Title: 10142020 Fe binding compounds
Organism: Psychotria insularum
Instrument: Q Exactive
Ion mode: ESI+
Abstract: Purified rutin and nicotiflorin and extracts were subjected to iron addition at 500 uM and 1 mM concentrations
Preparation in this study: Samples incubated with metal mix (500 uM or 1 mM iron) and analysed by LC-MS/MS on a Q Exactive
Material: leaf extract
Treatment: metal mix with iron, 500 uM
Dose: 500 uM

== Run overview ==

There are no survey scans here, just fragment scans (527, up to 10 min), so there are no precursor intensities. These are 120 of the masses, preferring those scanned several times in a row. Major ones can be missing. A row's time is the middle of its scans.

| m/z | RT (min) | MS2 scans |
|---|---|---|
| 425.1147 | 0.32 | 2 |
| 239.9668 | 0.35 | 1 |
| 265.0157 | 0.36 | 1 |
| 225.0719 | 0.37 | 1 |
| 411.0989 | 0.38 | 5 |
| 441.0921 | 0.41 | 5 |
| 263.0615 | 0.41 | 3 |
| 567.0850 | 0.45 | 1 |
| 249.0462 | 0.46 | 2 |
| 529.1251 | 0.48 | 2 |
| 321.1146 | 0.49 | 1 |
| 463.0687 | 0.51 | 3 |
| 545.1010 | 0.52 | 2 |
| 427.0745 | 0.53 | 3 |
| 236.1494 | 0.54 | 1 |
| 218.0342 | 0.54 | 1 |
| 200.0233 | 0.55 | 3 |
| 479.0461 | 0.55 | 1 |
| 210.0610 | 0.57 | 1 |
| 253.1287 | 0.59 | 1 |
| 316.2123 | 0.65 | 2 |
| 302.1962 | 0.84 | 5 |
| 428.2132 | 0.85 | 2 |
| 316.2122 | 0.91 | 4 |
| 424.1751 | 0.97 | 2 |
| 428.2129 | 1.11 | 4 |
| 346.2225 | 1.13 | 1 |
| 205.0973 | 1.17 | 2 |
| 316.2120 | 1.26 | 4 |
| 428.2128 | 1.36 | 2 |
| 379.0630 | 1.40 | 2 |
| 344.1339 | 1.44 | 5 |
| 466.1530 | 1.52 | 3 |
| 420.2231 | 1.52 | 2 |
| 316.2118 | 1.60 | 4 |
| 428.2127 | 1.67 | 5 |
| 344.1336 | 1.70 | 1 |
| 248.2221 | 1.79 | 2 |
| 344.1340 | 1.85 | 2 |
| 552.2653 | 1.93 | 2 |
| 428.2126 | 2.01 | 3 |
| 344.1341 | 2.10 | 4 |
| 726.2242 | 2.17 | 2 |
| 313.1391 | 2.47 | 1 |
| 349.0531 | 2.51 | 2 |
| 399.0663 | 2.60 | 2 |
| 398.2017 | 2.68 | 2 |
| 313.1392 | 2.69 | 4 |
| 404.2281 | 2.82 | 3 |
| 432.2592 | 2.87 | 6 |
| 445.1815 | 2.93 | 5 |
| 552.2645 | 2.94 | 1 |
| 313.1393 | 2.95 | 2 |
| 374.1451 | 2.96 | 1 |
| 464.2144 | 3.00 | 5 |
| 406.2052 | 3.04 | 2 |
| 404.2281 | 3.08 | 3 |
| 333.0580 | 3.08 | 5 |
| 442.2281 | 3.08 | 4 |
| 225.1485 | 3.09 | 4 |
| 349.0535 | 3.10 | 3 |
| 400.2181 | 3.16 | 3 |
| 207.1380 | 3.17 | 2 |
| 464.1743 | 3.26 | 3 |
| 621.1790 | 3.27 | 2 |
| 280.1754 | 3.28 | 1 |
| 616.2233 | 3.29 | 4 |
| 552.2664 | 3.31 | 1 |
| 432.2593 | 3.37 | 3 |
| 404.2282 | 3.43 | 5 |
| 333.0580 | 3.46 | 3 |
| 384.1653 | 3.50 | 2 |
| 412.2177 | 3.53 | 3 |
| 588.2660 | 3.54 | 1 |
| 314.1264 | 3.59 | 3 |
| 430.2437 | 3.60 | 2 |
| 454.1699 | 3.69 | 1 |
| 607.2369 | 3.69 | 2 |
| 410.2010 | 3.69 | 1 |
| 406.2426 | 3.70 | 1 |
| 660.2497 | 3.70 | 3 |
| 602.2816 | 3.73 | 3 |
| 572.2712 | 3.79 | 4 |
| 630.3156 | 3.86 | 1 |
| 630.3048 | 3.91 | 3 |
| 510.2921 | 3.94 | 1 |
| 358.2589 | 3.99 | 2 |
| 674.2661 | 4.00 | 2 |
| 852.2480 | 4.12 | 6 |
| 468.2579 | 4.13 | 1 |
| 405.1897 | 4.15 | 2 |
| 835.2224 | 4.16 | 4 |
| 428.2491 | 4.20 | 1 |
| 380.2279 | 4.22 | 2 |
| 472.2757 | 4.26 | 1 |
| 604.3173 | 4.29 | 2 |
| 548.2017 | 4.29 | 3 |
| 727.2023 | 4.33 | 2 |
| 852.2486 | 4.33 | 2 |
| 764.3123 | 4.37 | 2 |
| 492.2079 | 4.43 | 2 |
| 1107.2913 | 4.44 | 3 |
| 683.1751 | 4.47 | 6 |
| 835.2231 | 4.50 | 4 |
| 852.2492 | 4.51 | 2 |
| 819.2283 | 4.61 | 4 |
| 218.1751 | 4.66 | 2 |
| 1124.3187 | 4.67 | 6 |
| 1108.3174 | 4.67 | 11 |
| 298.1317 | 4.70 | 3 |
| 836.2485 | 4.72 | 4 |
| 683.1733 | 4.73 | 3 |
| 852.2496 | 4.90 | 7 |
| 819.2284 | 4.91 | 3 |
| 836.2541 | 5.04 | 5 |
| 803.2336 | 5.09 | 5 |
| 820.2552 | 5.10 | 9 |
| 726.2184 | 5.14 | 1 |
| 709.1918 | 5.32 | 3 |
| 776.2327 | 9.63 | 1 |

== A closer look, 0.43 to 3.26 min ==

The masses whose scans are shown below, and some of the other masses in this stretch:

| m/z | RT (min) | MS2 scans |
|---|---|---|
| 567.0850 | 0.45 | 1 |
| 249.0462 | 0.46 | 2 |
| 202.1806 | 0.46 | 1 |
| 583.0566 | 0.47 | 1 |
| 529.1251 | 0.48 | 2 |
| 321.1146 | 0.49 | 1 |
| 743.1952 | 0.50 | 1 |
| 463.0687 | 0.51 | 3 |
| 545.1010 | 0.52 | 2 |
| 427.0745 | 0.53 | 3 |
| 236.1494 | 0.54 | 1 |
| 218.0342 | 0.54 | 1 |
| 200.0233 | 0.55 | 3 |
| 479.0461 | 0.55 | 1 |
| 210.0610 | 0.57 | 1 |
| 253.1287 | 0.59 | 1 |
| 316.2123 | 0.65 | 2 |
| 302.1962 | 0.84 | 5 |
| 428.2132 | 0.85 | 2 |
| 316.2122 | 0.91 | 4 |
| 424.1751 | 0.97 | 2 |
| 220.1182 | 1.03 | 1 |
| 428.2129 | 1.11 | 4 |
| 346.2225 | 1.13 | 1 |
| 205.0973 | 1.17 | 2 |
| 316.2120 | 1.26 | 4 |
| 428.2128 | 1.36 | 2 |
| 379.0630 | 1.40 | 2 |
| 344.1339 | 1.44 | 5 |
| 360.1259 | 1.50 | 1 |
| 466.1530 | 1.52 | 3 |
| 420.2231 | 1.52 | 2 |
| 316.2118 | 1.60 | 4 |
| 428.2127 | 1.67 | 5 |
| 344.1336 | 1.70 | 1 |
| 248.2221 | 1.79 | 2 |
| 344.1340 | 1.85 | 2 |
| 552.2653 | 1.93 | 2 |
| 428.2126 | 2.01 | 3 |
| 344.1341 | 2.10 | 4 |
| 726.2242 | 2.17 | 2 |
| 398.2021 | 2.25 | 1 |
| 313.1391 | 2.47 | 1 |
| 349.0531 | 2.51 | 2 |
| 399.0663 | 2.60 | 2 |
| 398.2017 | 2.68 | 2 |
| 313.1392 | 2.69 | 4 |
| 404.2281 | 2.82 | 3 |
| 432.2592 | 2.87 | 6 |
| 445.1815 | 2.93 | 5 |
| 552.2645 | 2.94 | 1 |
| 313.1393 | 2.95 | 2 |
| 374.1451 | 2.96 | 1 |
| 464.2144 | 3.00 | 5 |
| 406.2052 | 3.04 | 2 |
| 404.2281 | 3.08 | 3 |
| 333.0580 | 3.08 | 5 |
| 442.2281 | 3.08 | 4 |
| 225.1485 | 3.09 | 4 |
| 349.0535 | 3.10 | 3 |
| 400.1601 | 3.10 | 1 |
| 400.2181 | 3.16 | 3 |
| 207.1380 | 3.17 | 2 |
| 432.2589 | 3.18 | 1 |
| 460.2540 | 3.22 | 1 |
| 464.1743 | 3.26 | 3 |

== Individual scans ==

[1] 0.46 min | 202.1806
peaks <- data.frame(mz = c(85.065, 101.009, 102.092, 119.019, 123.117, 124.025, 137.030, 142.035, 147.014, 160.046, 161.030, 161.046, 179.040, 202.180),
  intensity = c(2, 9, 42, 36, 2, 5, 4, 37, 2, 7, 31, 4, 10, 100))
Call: Composition C11H24NO2+; not identified further.

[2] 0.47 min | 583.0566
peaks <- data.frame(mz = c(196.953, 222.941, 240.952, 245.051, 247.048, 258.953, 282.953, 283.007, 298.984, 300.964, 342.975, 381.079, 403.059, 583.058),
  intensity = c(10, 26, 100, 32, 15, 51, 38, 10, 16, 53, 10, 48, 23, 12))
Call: Likely inorganic or metal-containing ion.

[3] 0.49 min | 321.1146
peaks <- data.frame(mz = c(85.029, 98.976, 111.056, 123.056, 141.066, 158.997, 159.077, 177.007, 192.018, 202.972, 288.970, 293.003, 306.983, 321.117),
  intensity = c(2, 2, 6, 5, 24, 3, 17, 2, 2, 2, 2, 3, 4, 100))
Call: Fragments with one fitting formula: 111.056 C5H7N2O+, 85.029 C4H5O2+.

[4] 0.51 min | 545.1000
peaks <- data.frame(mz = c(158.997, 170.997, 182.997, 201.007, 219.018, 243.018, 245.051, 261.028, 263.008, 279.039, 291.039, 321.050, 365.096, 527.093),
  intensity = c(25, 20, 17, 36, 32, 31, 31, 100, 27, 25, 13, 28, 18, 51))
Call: Precursor loses H2O to 527.093. Candidate ion formulas, none certain: C28H21N2O8S+, score 0.08.

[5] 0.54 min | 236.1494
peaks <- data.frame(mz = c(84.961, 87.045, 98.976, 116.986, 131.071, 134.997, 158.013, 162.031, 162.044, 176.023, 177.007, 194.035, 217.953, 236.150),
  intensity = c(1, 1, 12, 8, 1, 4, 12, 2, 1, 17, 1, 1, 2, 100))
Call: Fragments with one fitting formula: 131.071 C6H11O3+, 87.045 C4H7O2+.

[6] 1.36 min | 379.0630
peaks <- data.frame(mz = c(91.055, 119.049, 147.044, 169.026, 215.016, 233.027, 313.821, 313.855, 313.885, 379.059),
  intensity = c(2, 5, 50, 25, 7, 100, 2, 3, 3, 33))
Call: [M+Na]+ of C15H16O10; best candidate, uncertain: Coumaroyl + C6H9O8, O=C(C=Cc1ccc(O)cc1)OC(C(=O)O)C(O)C(O)C(O)C(=O)O.
Annotated peaks:
m/z 233.027 C6H10NaO8+
m/z 215.016 C6H8NaO7+
m/z 169.026 C9H6NaO2+
m/z 147.044 C9H7O2+
m/z 119.049 C8H7O+
Structure candidates for C15H16O10 [M+Na]+, most likely first:
Coumaroyl + C6H9O8, O=C(C=Cc1ccc(O)cc1)OC(C(=O)O)C(O)C(O)C(O)C(=O)O (66%)
none of these (34%)

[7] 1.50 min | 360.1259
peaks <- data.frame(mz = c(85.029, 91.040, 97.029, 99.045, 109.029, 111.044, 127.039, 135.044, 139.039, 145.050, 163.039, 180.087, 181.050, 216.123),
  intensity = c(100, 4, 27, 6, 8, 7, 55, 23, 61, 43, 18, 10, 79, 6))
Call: Fragments with one fitting formula: 109.029 C6H5O2+, 99.045 C5H7O2+, 97.029 C5H5O2+, 85.029 C4H5O2+. Candidate ion formulas, none certain: C19H22NO4S+, score 0.34; C13H23NNaO9+, score 0.11.

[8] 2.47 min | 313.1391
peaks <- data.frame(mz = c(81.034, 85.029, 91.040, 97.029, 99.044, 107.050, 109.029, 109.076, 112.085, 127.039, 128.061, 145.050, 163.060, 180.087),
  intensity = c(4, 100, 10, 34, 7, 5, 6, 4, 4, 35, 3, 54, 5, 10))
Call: Likely Prulaurasin, N#CC(OC1OC(CO)C(O)C(O)C1O)c1ccccc1 or a close isomer (C14H17NO6, [M+NH4]+).
Annotated peaks:
m/z 180.087 C6H14NO5+
m/z 145.050 C6H9O4+
m/z 127.039 C6H7O3+
m/z 109.029 C6H5O2+
m/z 107.050 C7H7O+
m/z 99.044 C5H7O2+
m/z 97.029 C5H5O2+
m/z 91.040 C3H7O3+
m/z 85.029 C4H5O2+
m/z 81.034 C5H5O+

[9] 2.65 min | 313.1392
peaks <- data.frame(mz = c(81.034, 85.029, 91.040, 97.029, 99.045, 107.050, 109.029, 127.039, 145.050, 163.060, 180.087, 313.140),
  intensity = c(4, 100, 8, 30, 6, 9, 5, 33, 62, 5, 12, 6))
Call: Likely Prulaurasin, N#CC(OC1OC(CO)C(O)C(O)C1O)c1ccccc1 or a close isomer (C14H17NO6, [M+NH4]+). Class: Organooxygen compounds.
Annotated peaks:
m/z 313.140 C14H21N2O6+ precursor
m/z 180.087 C6H14NO5+
m/z 163.060 C6H11O5+
m/z 145.050 C6H9O4+
m/z 127.039 C6H7O3+
m/z 109.029 C6H5O2+
m/z 107.050 C7H7O+
m/z 99.045 C5H7O2+
m/z 97.029 C5H5O2+
m/z 91.040 C3H7O3+
m/z 85.029 C4H5O2+

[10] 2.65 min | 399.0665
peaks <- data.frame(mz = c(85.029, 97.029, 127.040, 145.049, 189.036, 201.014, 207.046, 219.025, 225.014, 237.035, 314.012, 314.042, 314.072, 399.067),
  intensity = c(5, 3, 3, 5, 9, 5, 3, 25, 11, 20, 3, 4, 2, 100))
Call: Fragments with one fitting formula: 127.040 C6H7O3+, 97.029 C5H5O2+, 85.029 C4H5O2+.

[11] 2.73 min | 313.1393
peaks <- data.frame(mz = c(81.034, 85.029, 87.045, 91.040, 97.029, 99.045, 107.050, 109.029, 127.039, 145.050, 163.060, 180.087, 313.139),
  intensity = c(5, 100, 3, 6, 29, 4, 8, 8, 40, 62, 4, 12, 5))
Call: Likely Prulaurasin, N#CC(OC1OC(CO)C(O)C(O)C1O)c1ccccc1 or a close isomer (C14H17NO6, [M+NH4]+). Class: Organooxygen compounds.
Annotated peaks:
m/z 313.139 C14H21N2O6+ precursor
m/z 180.087 C6H14NO5+
m/z 145.050 C6H9O4+
m/z 127.039 C6H7O3+
m/z 109.029 C6H5O2+
m/z 107.050 C7H7O+
m/z 99.045 C5H7O2+
m/z 97.029 C5H5O2+
m/z 91.040 C3H7O3+
m/z 85.029 C4H5O2+
m/z 81.034 C5H5O+

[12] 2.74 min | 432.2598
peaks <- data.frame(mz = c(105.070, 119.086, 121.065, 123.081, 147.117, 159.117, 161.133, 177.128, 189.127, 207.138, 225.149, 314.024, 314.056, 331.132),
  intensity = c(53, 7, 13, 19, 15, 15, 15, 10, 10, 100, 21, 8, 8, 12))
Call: C21H38NO8+; most likely C21H34O8 as [M+NH4]+. No structure assigned.
Annotated peaks:
m/z 225.149 C13H21O3+
m/z 207.138 C13H19O2+
m/z 189.127 C13H17O+
m/z 177.128 C12H17O+
m/z 161.133 C12H17+
m/z 159.117 C12H15+
m/z 147.117 C11H15+
m/z 123.081 C8H11O+
m/z 121.065 C8H9O+
m/z 119.086 C9H11+
m/z 105.070 C8H9+

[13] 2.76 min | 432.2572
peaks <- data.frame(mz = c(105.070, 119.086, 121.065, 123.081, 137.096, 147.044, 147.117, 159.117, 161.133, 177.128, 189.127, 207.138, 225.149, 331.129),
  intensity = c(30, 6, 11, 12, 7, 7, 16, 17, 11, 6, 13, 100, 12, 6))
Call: C21H38NO8+; most likely C21H34O8 as [M+NH4]+. No structure assigned.
Annotated peaks:
m/z 225.149 C13H21O3+
m/z 207.138 C13H19O2+
m/z 189.127 C13H17O+
m/z 177.128 C12H17O+
m/z 161.133 C12H17+
m/z 159.117 C12H15+
m/z 147.117 C11H15+
m/z 147.044 C9H7O2+
m/z 137.096 C9H13O+
m/z 123.081 C8H11O+
m/z 121.065 C8H9O+
m/z 119.086 C9H11+
m/z 105.070 C8H9+

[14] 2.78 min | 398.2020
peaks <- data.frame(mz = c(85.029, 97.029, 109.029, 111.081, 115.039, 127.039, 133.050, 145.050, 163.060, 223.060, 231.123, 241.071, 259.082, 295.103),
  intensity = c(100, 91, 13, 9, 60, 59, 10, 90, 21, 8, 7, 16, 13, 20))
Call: [M+NH4]+ of C16H28O10; a weak lead is C=C(C)CCOC1OC(COC2OCC(O)C(O)C2O)C(O)C(O)C1O or something close to it.
Annotated peaks:
m/z 295.103 C11H19O9+
m/z 231.123 C11H19O5+
m/z 163.060 C6H11O5+
m/z 145.050 C6H9O4+
m/z 133.050 C5H9O4+
m/z 127.039 C6H7O3+
m/z 115.039 C5H7O3+
m/z 111.081 C7H11O+
m/z 109.029 C6H5O2+
m/z 97.029 C5H5O2+
m/z 85.029 C4H5O2+
Structure candidates for C16H28O10 [M+NH4]+, most likely first:
C=C(C)CCOC1OC(COC2OCC(O)C(O)C2O)C(O)C(O)C1O (8%)
C=C(C)CCOC1OC(COC2OC(CO)C(O)C2O)C(O)C(O)C1O (5%)
CCC=CCOC1OC(COC2OCC(O)C(O)C2O)C(O)C(O)C1O (5%)
none of these (82%)

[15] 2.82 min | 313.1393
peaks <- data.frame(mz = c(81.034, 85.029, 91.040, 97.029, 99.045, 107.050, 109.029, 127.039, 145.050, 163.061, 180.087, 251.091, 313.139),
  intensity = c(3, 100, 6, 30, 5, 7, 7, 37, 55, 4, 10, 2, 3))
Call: Likely Prulaurasin, N#CC(OC1OC(CO)C(O)C(O)C1O)c1ccccc1 or a close isomer (C14H17NO6, [M+NH4]+).
Annotated peaks:
m/z 313.139 C14H21N2O6+ precursor
m/z 180.087 C6H14NO5+
m/z 163.061 C6H11O5+
m/z 145.050 C6H9O4+
m/z 127.039 C6H7O3+
m/z 109.029 C6H5O2+
m/z 107.050 C7H7O+
m/z 99.045 C5H7O2+
m/z 97.029 C5H5O2+
m/z 91.040 C3H7O3+
m/z 85.029 C4H5O2+

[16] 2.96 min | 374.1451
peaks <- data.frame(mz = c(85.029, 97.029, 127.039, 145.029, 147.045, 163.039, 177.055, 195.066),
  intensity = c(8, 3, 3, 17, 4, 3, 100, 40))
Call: [M+NH4]+ of C16H20O9; a weak lead is COc1cc(C=CC(=O)O)ccc1OC1OC(CO)C(O)C(O)C1O or something close to it.
Annotated peaks:
m/z 195.066 C10H11O4+
m/z 177.055 C10H9O3+
m/z 147.045 C9H7O2+
m/z 145.029 C9H5O2+
m/z 85.029 C4H5O2+

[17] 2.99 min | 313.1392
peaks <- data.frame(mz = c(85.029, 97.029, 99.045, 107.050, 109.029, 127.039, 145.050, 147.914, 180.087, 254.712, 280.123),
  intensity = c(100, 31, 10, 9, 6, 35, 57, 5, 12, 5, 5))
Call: Likely Prulaurasin, N#CC(OC1OC(CO)C(O)C(O)C1O)c1ccccc1 or a close isomer (C14H17NO6, [M+NH4]+). Class: Organooxygen compounds.
Annotated peaks:
m/z 180.087 C6H14NO5+
m/z 145.050 C6H9O4+
m/z 127.039 C6H7O3+
m/z 109.029 C6H5O2+
m/z 107.050 C7H7O+
m/z 99.045 C5H7O2+
m/z 97.029 C5H5O2+
m/z 85.029 C4H5O2+

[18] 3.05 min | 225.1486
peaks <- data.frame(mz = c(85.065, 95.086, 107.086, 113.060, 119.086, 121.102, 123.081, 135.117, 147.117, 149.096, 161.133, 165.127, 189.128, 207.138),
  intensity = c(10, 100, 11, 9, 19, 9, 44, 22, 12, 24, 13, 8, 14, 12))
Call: C13H21O3+; most likely C13H20O3 as [M+H]+. No structure assigned.
Annotated peaks:
m/z 207.138 C13H19O2+ loss of H2O
m/z 189.128 C13H17O+ loss of 2 H2O
m/z 165.127 C11H17O+ loss of C2H4O2
m/z 161.133 C12H17+ loss of CH2O2 + H2O
m/z 149.096 C10H13O+ loss of C3H8O2
m/z 147.117 C11H15+ loss of C2H6O3
m/z 135.117 C10H15+ loss of C3H6O3
m/z 123.081 C8H11O+
m/z 121.102 C9H13+
m/z 119.086 C9H11+
m/z 113.060 C6H9O2+
m/z 107.086 C8H11+
m/z 95.086 C7H11+
m/z 85.065 C5H9O+

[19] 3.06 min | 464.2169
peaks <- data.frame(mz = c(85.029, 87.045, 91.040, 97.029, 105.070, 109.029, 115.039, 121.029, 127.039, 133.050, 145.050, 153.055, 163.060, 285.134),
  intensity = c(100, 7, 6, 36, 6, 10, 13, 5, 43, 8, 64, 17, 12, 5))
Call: Fragments with one fitting formula: 115.039 C5H7O3+, 109.029 C6H5O2+, 105.070 C8H9+, 97.029 C5H5O2+, 91.040 C3H7O3+, 87.045 C4H7O2+, 85.029 C4H5O2+.

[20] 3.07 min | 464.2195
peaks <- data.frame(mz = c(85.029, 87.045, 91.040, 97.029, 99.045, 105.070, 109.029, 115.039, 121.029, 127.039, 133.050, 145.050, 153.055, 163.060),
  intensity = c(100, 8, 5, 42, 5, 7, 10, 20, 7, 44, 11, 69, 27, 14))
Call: Fragments with one fitting formula: 115.039 C5H7O3+, 109.029 C6H5O2+, 105.070 C8H9+, 99.045 C5H7O2+, 97.029 C5H5O2+, 87.045 C4H7O2+, 85.029 C4H5O2+. Candidate ion formulas, none certain: C24H35NO6P+, score 0.31.

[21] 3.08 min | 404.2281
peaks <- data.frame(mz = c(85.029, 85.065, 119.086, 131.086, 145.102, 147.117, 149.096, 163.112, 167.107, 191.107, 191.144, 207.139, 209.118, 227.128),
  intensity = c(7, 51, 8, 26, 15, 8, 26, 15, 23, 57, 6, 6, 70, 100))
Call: C19H34NO8+; most likely C19H30O8 as [M+NH4]+. No structure assigned.
Annotated peaks:
m/z 227.128 C12H19O4+
m/z 209.118 C12H17O3+
m/z 207.139 C13H19O2+
m/z 191.144 C13H19O+
m/z 191.107 C12H15O2+
m/z 167.107 C10H15O2+
m/z 163.112 C11H15O+
m/z 149.096 C10H13O+
m/z 147.117 C11H15+
m/z 145.102 C11H13+
m/z 131.086 C10H11+
m/z 119.086 C9H11+
m/z 85.065 C5H9O+
m/z 85.029 C4H5O2+
Structure candidates for C19H30O8 [M+NH4]+, most likely first:
12-hydroxyjasmonic acid 12-O-glucoside, CCC1OC(OCCC=CCC2C(=O)CCC2CC(=O)O)C(O)C(O)C1O (44%)
CC1C(OCCC=CCC2C(=O)CCC2CC(=O)O)OC(CO)C(O)C1O (in silico) (3%)
O=C(O)CC1CCC(=O)C1CC=CCCOC1OC(CCO)CC(O)C1O (in silico) (3%)
none of these (50%)

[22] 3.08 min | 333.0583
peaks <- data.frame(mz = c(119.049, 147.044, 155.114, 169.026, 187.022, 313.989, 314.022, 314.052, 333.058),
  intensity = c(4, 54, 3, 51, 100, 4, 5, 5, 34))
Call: C14H14NaO8+; most likely C14H14O8 as [M+Na]+. No structure assigned.
Annotated peaks:
m/z 333.058 C14H14NaO8+ precursor
m/z 187.022 C5H8NaO6+
m/z 169.026 C9H6NaO2+
m/z 147.044 C9H7O2+
Structure candidates for C14H14O8 [M+Na]+, most likely first:
Mono-trans-p-coumaroylmesotartaric acid, O=C(O)CC(O)C(OC(=O)C=Cc1ccc(O)cc1)C(=O)O (12%)
none of these (88%)

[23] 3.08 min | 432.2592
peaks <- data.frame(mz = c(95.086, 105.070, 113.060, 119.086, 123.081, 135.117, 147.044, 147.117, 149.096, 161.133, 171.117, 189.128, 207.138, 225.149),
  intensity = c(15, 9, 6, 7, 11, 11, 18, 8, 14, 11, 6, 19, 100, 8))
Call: C21H38NO8+; most likely C21H34O8 as [M+NH4]+. No structure assigned.
Annotated peaks:
m/z 225.149 C13H21O3+
m/z 207.138 C13H19O2+
m/z 189.128 C13H17O+
m/z 171.117 C13H15+
m/z 161.133 C12H17+
m/z 149.096 C10H13O+
m/z 147.117 C11H15+
m/z 147.044 C9H7O2+
m/z 135.117 C10H15+
m/z 123.081 C8H11O+
m/z 119.086 C9H11+
m/z 113.060 C6H9O2+
m/z 105.070 C8H9+
m/z 95.086 C7H11+

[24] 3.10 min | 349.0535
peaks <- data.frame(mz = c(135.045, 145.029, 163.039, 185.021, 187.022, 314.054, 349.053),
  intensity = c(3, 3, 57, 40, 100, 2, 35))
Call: C14H14NaO9+; most likely C14H14O9 as [M+Na]+. No structure assigned. Class: Cinnamic acids and derivatives.
Annotated peaks:
m/z 349.053 C14H14NaO9+ precursor
m/z 187.022 C5H8NaO6+
m/z 185.021 C9H6NaO3+
m/z 163.039 C9H7O3+
Structure candidates for C14H14O9 [M+Na]+, most likely first:
COC(=O)C(OC(=O)C=Cc1ccc(O)c(O)c1)C(O)C(=O)O (6%)
O=C(O)CC(O)C(OC(=O)C=Cc1ccc(O)c(O)c1)C(=O)O (in silico) (4%)
none of these (90%)

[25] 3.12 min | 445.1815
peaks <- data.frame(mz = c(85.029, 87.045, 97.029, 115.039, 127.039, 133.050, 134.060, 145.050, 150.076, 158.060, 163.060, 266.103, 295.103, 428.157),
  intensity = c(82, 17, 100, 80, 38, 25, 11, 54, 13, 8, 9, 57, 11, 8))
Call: C19H29N2O10+; most likely C19H25NO10 as [M+NH4]+. No structure assigned.
Annotated peaks:
m/z 428.157 C19H26NO10+ loss of NH3
m/z 295.103 C11H19O9+
m/z 266.103 C13H16NO5+
m/z 163.060 C6H11O5+
m/z 158.060 C10H8NO+
m/z 150.076 C5H12NO4+
m/z 145.050 C6H9O4+
m/z 134.060 C8H8NO+
m/z 133.050 C5H9O4+
m/z 127.039 C6H7O3+
m/z 115.039 C5H7O3+
m/z 97.029 C5H5O2+
m/z 87.045 C4H7O2+
m/z 85.029 C4H5O2+
Structure candidates for C19H25NO10 [M+NH4]+, most likely first:
Vicianin, N#CC(OC1OC(COC2OCC(O)C(O)C2O)C(O)C(O)C1O)c1ccccc1 (10%)
none of these (90%)

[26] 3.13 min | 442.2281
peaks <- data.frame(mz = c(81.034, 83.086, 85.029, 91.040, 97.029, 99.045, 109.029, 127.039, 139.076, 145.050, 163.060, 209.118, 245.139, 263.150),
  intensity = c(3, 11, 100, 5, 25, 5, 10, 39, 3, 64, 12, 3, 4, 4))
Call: C18H36NO11+; most likely C18H32O11 as [M+NH4]+. No structure assigned. Class: Fatty Acyls.
Annotated peaks:
m/z 163.060 C6H11O5+
m/z 145.050 C6H9O4+
m/z 127.039 C6H7O3+
m/z 109.029 C6H5O2+
m/z 99.045 C5H7O2+
m/z 97.029 C5H5O2+
m/z 91.040 C3H7O3+
m/z 85.029 C4H5O2+
m/z 83.086 C6H11+

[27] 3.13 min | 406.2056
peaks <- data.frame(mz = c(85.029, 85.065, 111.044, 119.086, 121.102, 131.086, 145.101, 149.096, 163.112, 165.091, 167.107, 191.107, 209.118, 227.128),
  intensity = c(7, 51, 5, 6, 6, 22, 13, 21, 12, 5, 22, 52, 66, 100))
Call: Level 2: 12:4+3O fatty acyl hexoside | C18H28O9 | [M+NH4]+ | O=C(O)CC1CCC(=O)C1CC=CCCOC1OC(CO)C(O)C(O)C1O A positional isomer or stereoisomer could give the same spectrum.
Annotated peaks:
m/z 227.128 C12H19O4+
m/z 209.118 C12H17O3+
m/z 191.107 C12H15O2+
m/z 167.107 C10H15O2+
m/z 165.091 C10H13O2+
m/z 163.112 C11H15O+
m/z 149.096 C10H13O+
m/z 145.101 C11H13+
m/z 131.086 C10H11+
m/z 121.102 C9H13+
m/z 119.086 C9H11+
m/z 111.044 C6H7O2+
m/z 85.065 C5H9O+
m/z 85.029 C4H5O2+

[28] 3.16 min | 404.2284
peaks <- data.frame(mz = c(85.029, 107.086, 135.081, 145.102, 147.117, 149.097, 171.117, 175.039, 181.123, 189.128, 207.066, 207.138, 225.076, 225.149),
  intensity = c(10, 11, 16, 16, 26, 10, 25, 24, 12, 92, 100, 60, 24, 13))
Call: C19H34NO8+; most likely C19H30O8 as [M+NH4]+. No structure assigned.
Annotated peaks:
m/z 225.149 C13H21O3+
m/z 207.138 C13H19O2+
m/z 207.066 C11H11O4+
m/z 189.128 C13H17O+
m/z 181.123 C11H17O2+
m/z 175.039 C10H7O3+
m/z 171.117 C13H15+
m/z 149.097 C10H13O+
m/z 147.117 C11H15+
m/z 145.102 C11H13+
m/z 135.081 C9H11O+
m/z 107.086 C8H11+
m/z 85.029 C4H5O2+

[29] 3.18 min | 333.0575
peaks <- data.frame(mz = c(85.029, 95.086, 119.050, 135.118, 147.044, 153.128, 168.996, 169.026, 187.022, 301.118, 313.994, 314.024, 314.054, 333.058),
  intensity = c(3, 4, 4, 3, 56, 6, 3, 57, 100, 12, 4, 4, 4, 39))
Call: C14H14NaO8+; most likely C14H14O8 as [M+Na]+. No structure assigned. Class: Cinnamic acids and derivatives.
Annotated peaks:
m/z 333.058 C14H14NaO8+ precursor
m/z 187.022 C5H8NaO6+
m/z 169.026 C9H6NaO2+
m/z 147.044 C9H7O2+
Structure candidates for C14H14O8 [M+Na]+, most likely first:
Mono-trans-p-coumaroylmesotartaric acid, O=C(O)CC(O)C(OC(=O)C=Cc1ccc(O)cc1)C(=O)O (12%)
none of these (88%)

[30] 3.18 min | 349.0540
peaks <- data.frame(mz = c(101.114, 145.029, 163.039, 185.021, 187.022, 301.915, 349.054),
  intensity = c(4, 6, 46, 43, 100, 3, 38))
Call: C14H14NaO9+; most likely C14H14O9 as [M+Na]+. No structure assigned. Class: Cinnamic acids and derivatives.
Annotated peaks:
m/z 349.054 C14H14NaO9+ precursor
m/z 187.022 C5H8NaO6+
m/z 185.021 C9H6NaO3+
m/z 163.039 C9H7O3+
m/z 145.029 C9H5O2+
Structure candidates for C14H14O9 [M+Na]+, most likely first:
COC(=O)C(OC(=O)C=Cc1ccc(O)c(O)c1)C(O)C(=O)O (6%)
O=C(O)CC(O)C(OC(=O)C=Cc1ccc(O)c(O)c1)C(=O)O (in silico) (4%)
none of these (90%)

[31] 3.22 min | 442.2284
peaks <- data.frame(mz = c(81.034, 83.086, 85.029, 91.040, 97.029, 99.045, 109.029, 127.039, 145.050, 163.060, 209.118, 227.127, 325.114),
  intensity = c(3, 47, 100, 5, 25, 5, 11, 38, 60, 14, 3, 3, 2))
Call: C18H36NO11+; most likely C18H32O11 as [M+NH4]+. No structure assigned. Class: Fatty Acyls.
Annotated peaks:
m/z 163.060 C6H11O5+
m/z 145.050 C6H9O4+
m/z 127.039 C6H7O3+
m/z 109.029 C6H5O2+
m/z 99.045 C5H7O2+
m/z 97.029 C5H5O2+
m/z 91.040 C3H7O3+
m/z 85.029 C4H5O2+
m/z 83.086 C6H11+

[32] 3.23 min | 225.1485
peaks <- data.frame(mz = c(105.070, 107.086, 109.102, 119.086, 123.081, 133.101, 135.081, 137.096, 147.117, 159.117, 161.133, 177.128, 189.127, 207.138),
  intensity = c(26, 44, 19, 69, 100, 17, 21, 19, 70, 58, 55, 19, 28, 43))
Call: Composition C13H21O3+; not identified further.
Annotated peaks:
m/z 207.138 C13H19O2+ loss of H2O
m/z 189.127 C13H17O+ loss of 2 H2O
m/z 177.128 C12H17O+ loss of CH4O2
m/z 161.133 C12H17+ loss of CH2O2 + H2O
m/z 159.117 C12H15+
m/z 147.117 C11H15+ loss of C2H6O3
m/z 137.096 C9H13O+ loss of C4H8O2
m/z 135.081 C9H11O+ loss of C4H10O2
m/z 133.101 C10H13+ loss of C3H8O3
m/z 123.081 C8H11O+
m/z 119.086 C9H11+
m/z 109.102 C8H13+
m/z 107.086 C8H11+
m/z 105.070 C8H9+

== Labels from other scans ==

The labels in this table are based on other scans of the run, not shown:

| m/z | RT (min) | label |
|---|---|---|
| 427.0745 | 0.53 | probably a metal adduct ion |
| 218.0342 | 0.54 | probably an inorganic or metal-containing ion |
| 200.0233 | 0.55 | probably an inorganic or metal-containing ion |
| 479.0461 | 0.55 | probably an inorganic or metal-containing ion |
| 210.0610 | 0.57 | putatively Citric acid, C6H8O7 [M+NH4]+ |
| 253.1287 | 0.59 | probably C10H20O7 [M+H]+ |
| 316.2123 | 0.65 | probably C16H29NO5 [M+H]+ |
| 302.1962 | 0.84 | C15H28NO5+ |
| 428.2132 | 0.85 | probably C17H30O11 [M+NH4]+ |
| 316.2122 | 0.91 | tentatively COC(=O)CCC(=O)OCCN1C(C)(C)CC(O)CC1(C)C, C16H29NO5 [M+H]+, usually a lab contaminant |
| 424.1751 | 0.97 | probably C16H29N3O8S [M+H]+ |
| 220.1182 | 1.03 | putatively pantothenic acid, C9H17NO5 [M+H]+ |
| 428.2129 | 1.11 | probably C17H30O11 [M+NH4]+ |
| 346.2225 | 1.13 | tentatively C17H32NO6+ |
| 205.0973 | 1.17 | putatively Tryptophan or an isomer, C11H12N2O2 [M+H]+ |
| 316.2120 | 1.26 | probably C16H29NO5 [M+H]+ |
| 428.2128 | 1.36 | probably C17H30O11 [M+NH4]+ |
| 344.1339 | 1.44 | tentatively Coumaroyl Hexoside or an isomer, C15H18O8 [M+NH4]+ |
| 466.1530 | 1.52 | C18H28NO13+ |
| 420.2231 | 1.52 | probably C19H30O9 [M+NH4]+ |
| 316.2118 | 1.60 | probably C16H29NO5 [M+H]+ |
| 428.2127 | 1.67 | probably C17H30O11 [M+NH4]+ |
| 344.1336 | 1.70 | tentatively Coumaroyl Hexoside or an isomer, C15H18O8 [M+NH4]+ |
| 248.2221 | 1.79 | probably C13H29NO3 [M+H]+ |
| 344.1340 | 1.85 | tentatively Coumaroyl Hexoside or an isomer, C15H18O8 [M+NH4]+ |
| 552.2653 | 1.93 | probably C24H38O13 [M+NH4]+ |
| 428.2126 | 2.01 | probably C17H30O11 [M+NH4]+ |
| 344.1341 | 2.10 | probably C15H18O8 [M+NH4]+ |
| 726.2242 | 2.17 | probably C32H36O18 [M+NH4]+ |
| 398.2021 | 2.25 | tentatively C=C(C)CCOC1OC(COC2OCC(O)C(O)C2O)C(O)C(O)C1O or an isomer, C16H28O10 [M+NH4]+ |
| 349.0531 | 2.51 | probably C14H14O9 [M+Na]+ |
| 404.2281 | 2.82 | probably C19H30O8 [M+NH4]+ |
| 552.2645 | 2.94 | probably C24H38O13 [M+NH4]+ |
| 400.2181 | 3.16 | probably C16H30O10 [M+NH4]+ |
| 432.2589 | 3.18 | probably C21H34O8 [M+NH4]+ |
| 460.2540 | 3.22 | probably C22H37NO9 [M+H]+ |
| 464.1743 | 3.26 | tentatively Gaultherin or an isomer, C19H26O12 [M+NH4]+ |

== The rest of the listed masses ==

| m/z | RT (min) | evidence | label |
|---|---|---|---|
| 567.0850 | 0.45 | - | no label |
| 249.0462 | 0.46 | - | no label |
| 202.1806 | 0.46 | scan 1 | probably C11H24NO2+ |
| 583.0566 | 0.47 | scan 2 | probably an inorganic or metal-containing ion |
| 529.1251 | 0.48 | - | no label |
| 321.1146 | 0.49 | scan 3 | no label |
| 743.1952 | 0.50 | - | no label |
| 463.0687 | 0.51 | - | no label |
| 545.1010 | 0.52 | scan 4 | no label |
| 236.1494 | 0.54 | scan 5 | no label |
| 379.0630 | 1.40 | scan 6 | tentatively Coumaroyl + C6H9O8, C15H16O10 [M+Na]+ |
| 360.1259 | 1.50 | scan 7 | no label |
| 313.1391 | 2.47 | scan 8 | likely Prulaurasin or an isomer, C14H17NO6 [M+NH4]+ |
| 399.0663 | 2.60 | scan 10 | no label |
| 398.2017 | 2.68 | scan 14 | tentatively C=C(C)CCOC1OC(COC2OCC(O)C(O)C2O)C(O)C(O)C1O or an isomer, C16H28O10 [M+NH4]+ |
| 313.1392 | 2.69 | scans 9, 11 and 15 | likely Prulaurasin or an isomer, C14H17NO6 [M+NH4]+ |
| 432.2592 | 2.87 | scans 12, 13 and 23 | probably C21H34O8 [M+NH4]+ |
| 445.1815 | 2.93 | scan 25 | probably C19H25NO10 [M+NH4]+ |
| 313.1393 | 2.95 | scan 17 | likely Prulaurasin or an isomer, C14H17NO6 [M+NH4]+ |
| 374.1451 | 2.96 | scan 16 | tentatively COc1cc(C=CC(=O)O)ccc1OC1OC(CO)C(O)C(O)C1O or an isomer, C16H20O9 [M+NH4]+ |
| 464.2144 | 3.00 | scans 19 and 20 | no label |
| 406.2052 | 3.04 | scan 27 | putatively 12:4+3O fatty acyl hexoside or an isomer, C18H28O9 [M+NH4]+ |
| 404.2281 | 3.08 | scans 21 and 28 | probably C19H30O8 [M+NH4]+ |
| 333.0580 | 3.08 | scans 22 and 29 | probably C14H14O8 [M+Na]+ |
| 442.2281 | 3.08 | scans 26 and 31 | probably C18H32O11 [M+NH4]+ |
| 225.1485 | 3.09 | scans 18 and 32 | probably C13H20O3 [M+H]+ |
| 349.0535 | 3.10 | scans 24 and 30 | probably C14H14O9 [M+Na]+ |
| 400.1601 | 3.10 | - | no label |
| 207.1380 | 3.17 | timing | probably [M+H-H2O]+ of the molecule that gives 225.1485 (C13H20O3) |

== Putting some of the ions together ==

- At 3.09 min, 2 masses probably come from one molecule, C13H20O3: 225.1485 [M+H]+ and 207.1380 [M+H-H2O]+.